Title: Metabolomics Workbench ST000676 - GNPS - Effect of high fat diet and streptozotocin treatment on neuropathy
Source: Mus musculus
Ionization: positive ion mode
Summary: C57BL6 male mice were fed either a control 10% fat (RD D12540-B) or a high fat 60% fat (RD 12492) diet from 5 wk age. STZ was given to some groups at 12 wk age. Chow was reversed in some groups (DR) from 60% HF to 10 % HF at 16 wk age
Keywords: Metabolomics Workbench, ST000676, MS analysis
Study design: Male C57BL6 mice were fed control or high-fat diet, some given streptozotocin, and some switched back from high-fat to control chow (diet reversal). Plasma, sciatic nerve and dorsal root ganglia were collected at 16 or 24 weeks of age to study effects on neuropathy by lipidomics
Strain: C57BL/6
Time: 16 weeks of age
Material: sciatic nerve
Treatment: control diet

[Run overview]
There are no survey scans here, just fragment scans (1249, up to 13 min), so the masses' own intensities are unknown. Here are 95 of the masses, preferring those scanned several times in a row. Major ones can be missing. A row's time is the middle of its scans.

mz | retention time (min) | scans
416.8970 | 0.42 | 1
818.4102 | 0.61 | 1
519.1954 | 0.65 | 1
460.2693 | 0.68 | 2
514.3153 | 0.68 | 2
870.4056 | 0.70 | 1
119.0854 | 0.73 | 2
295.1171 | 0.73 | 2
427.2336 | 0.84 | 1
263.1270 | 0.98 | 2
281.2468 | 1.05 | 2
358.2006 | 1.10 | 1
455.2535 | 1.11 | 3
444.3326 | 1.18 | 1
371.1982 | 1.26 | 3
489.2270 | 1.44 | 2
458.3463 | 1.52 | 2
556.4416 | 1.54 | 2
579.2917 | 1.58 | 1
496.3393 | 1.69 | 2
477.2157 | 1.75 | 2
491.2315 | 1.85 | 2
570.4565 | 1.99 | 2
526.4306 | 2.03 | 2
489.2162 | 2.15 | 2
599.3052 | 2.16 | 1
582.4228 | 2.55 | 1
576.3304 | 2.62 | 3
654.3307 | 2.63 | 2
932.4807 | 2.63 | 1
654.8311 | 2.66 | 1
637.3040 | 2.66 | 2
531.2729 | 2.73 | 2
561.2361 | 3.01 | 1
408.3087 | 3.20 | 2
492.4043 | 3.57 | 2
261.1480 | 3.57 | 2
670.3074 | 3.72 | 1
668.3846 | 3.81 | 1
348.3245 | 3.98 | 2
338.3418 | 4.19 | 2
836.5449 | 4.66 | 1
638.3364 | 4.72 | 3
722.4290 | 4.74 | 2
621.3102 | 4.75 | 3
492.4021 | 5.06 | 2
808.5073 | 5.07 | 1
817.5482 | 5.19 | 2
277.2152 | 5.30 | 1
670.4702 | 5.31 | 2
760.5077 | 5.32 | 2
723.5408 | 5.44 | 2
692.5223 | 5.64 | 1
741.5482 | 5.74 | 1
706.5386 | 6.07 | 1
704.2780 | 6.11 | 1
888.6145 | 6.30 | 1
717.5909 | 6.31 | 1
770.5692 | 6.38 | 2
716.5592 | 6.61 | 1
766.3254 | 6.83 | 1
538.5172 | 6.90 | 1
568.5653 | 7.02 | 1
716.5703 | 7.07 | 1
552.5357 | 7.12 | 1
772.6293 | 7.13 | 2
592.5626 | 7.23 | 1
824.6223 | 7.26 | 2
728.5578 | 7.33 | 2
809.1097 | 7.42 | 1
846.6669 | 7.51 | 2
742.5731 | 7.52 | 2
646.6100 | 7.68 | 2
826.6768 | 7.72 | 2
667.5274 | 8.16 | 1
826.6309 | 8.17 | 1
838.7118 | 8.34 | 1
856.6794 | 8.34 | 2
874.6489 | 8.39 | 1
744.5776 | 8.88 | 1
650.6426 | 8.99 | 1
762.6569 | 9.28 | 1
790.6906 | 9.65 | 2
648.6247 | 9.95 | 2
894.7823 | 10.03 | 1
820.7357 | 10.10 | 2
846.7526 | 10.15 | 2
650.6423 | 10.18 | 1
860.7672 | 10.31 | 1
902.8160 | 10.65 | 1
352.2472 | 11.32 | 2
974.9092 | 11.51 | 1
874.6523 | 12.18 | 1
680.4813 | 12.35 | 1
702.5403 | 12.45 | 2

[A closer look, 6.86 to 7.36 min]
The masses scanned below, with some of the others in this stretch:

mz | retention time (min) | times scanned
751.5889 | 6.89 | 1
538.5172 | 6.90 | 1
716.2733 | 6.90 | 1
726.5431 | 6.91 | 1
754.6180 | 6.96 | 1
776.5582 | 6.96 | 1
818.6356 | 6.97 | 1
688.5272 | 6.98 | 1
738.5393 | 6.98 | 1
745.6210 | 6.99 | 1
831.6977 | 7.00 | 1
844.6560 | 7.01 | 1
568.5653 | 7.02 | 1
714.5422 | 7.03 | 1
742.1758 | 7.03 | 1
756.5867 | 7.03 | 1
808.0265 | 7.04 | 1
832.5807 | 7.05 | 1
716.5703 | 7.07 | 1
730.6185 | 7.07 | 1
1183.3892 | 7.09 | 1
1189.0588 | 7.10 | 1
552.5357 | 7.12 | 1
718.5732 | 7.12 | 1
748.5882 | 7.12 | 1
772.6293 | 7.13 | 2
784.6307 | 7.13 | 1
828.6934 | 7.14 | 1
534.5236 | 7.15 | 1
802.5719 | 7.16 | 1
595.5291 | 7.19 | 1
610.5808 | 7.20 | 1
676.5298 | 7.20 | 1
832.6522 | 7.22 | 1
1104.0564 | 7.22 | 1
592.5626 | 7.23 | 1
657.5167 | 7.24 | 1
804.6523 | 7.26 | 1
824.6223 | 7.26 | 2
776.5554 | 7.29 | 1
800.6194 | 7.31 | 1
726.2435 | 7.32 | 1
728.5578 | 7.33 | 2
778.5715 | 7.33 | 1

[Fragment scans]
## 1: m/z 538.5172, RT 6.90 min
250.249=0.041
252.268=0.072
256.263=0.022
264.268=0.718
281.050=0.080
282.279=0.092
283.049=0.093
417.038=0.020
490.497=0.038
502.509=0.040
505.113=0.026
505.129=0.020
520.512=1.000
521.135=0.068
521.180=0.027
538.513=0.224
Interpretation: Peaks explained: 520.512 C34H66NO2+, 282.279 C18H36NO+, 264.268 C18H34N+. Fragments are those of a ceramide. Mass fits Cer 18:1;O2/16:0, C34H67NO3, as [M+H]+.

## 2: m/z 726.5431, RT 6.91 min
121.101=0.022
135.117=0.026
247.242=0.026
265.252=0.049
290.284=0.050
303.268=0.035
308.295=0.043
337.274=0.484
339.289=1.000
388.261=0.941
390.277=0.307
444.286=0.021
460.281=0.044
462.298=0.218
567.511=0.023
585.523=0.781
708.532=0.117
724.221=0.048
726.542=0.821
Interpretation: Assigned product ions: 585.523 C39H69O3+, 462.298 C23H45NO6P+, 339.289 C21H39O3+, 337.274 C21H37O3+. Likely formula C41H76NO7P ([M+H]+, ion C41H77NO7P+). Class: Glycerophospholipids.

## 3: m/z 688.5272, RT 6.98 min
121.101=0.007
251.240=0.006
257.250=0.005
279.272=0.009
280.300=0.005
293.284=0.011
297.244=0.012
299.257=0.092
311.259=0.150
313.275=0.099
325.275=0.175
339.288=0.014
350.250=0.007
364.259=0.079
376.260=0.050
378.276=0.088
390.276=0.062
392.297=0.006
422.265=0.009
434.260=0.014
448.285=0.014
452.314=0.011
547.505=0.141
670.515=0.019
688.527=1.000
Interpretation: Assigned product ions: 325.275 C20H37O3+, 311.259 C19H35O3+. Likely formula C38H74NO7P ([M+H]+, ion C38H75NO7P+).

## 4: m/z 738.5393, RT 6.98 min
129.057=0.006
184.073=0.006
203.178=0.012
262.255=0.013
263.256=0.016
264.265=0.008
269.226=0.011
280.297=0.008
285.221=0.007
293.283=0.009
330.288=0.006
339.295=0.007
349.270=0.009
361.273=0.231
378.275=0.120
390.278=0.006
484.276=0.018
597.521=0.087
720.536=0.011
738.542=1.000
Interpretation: Fragments: 720.536 C42H75NO6P+, 597.521 C40H69O3+, 378.275 C19H41NO4P+, 361.273 C23H37O3+, 269.226 C20H29+, 203.178 C15H23+. Likely formula C42H76NO7P ([M+H]+, ion C42H77NO7P+).

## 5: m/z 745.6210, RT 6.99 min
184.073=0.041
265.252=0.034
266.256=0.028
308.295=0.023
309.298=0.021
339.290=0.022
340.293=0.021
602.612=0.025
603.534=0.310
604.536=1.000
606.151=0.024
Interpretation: Ion formula probably C42H86N2O6P+.

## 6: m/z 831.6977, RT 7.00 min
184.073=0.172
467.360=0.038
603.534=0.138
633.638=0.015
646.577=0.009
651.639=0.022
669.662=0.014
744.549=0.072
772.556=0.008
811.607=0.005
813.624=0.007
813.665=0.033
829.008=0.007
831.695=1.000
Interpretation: Mass differences fit C6H12O6 to 651.639. Assigned ions: 467.360 C23H52N2O5P+, 184.073 C5H15NO4P+. Ion formula probably C47H96N2O7P+.

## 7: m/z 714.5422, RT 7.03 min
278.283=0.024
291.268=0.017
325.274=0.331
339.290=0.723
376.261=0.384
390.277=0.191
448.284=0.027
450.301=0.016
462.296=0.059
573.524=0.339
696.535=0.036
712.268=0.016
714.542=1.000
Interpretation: Mass differences fit C2H8NO4P to 573.524. Assigned ions: 696.535 C40H75NO6P+, 573.524 C38H69O3+, 462.296 C23H45NO6P+, 339.290 C21H39O3+, 325.274 C20H37O3+. Ion formula probably C40H77NO7P+.

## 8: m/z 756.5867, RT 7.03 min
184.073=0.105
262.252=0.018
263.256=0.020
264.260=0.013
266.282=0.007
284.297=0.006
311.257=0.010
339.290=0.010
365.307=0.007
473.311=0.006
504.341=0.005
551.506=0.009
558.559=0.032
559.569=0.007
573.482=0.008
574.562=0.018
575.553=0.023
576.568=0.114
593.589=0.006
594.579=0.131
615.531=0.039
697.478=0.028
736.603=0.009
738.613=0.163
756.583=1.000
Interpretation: Assigned product ions: 594.579 C38H76NO3+, 576.568 C38H74NO2+. Ion formula probably C43H83NO7P+.

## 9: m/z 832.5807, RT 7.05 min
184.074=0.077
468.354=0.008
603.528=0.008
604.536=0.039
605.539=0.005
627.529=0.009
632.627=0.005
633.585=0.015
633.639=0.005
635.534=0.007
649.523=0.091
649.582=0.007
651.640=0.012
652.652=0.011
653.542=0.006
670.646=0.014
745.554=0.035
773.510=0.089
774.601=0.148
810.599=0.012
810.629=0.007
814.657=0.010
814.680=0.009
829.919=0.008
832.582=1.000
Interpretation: Mass differences fit C3H9N to 773.510. Ion formula probably C46H84NNaO8P+. A better scan would help confirm this.

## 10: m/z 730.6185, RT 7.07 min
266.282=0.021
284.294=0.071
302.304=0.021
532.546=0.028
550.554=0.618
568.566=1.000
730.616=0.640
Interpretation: Mass differences fit C6H10O5 to 568.566, C6H12O6 to 550.554. Peaks explained: 568.566 C36H74NO3+, 550.554 C36H72NO2+, 284.294 C18H38NO+. Likely the lipid HexCer 36:0;O2 (C42H83NO8, [M+H]+).

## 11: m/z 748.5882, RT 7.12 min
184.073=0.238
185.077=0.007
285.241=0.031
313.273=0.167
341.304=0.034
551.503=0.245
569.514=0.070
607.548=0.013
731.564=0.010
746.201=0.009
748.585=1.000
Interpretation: Formula candidates: C48H78NO5+, score 0.20.

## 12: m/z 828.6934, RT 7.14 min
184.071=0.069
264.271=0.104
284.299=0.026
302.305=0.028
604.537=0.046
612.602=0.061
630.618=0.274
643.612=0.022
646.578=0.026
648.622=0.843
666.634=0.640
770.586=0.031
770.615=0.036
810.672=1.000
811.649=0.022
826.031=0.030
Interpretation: Assigned ions: 666.634 C42H84NO4+, 630.618 C42H80NO2+. Composition C48H94NO9+; not identified further.

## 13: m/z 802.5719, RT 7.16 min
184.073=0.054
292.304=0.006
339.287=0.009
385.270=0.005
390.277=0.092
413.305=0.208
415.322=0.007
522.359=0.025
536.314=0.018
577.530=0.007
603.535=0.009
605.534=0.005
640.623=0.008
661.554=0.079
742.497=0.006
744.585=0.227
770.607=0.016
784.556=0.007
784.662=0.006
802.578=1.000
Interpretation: Mass differences fit C2H8NO4P to 661.554. Fragments: 536.314 C29H47NO6P+, 184.073 C5H15NO4P+. Composition C47H81NO7P+; not identified further. Class: Glycerophospholipids.

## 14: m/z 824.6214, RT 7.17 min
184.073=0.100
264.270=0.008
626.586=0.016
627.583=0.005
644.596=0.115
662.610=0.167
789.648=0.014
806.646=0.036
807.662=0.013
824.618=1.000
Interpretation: Assigned ions: 662.610 C42H80NO4+, 644.596 C42H78NO3+, 184.073 C5H15NO4P+. Likely formula C47H86NO8P ([M+H]+, ion C47H87NO8P+).

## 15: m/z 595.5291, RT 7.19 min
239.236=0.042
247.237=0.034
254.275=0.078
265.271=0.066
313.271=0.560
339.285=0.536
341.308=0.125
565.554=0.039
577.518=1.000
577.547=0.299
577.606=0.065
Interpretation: Mass differences fit H2O to 577.518. Fragments: 577.518 C37H69O4+, 239.236 C16H31O+. Ion formula probably C37H71O5+.

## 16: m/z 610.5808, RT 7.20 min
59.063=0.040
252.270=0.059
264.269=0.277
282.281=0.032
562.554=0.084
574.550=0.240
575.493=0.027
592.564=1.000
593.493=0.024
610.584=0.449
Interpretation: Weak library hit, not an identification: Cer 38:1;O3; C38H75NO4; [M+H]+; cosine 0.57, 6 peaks.

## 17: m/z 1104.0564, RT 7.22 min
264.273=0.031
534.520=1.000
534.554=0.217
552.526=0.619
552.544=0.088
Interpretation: Ion formula probably C70H139N2O6+. A better scan would help confirm this. Much of the strong signal is not assigned to this ion.

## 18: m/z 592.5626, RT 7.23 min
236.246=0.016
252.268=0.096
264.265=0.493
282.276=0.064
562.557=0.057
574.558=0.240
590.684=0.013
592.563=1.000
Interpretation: Assigned product ions: 574.558 C38H72NO2+, 252.268 C17H34N+. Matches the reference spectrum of Cer 38:2;O2: C38H73NO3, ion [M+H]+.

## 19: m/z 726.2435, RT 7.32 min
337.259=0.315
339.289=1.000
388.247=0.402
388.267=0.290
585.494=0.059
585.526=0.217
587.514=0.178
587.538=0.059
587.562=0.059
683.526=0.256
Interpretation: Formula candidates: C29H44NO20+, score 0.29.

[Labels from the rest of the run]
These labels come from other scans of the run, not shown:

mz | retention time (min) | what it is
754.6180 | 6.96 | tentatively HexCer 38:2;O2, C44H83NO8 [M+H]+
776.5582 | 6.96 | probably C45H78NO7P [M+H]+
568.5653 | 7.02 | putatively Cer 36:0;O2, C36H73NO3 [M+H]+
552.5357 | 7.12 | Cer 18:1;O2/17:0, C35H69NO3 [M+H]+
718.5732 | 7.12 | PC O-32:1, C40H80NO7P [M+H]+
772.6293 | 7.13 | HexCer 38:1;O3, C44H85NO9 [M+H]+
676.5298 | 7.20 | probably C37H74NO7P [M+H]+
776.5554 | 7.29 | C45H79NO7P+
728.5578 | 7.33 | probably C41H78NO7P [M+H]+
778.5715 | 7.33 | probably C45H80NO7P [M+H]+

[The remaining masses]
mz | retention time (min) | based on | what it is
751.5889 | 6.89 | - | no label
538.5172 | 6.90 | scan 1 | Cer 18:1;O2/16:0, C34H67NO3 [M+H]+
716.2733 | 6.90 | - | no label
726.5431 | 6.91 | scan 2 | probably C41H76NO7P [M+H]+
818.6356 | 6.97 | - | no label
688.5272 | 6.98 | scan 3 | probably C38H74NO7P [M+H]+
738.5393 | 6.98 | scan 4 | probably C42H76NO7P [M+H]+
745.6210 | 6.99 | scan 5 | tentatively C42H86N2O6P+
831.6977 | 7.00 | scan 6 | tentatively C47H96N2O7P+
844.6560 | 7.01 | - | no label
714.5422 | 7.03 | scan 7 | tentatively C40H77NO7P+
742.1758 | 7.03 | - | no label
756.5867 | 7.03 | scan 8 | tentatively C43H83NO7P+
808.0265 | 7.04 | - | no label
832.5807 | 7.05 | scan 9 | tentatively C46H84NNaO8P+
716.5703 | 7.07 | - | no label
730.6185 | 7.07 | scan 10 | likely HexCer 36:0;O2, C42H83NO8 [M+H]+
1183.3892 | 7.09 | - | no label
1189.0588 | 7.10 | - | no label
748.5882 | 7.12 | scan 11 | no label
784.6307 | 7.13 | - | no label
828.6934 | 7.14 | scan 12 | C48H94NO9+
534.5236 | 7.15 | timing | probably [M+H-H2O]+ of the molecule that gives 552.5357 (Cer 18:1;O2/17:0)
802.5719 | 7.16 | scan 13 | C47H81NO7P+
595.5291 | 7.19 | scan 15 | tentatively C37H71O5+
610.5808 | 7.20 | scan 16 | no label
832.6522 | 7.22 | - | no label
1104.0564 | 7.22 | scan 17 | tentatively C70H139N2O6+ (the spectrum may be mixed)
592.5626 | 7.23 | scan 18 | putatively Cer 38:2;O2, C38H73NO3 [M+H]+
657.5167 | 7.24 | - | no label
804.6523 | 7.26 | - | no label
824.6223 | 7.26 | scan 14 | probably C47H86NO8P [M+H]+
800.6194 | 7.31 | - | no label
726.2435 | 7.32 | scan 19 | no label

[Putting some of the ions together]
- At 7.12 min, 2 masses probably come from one molecule, Cer 18:1;O2/17:0 (C35H69NO3): 552.5357 [M+H]+ and 534.5236 [M+H-H2O]+.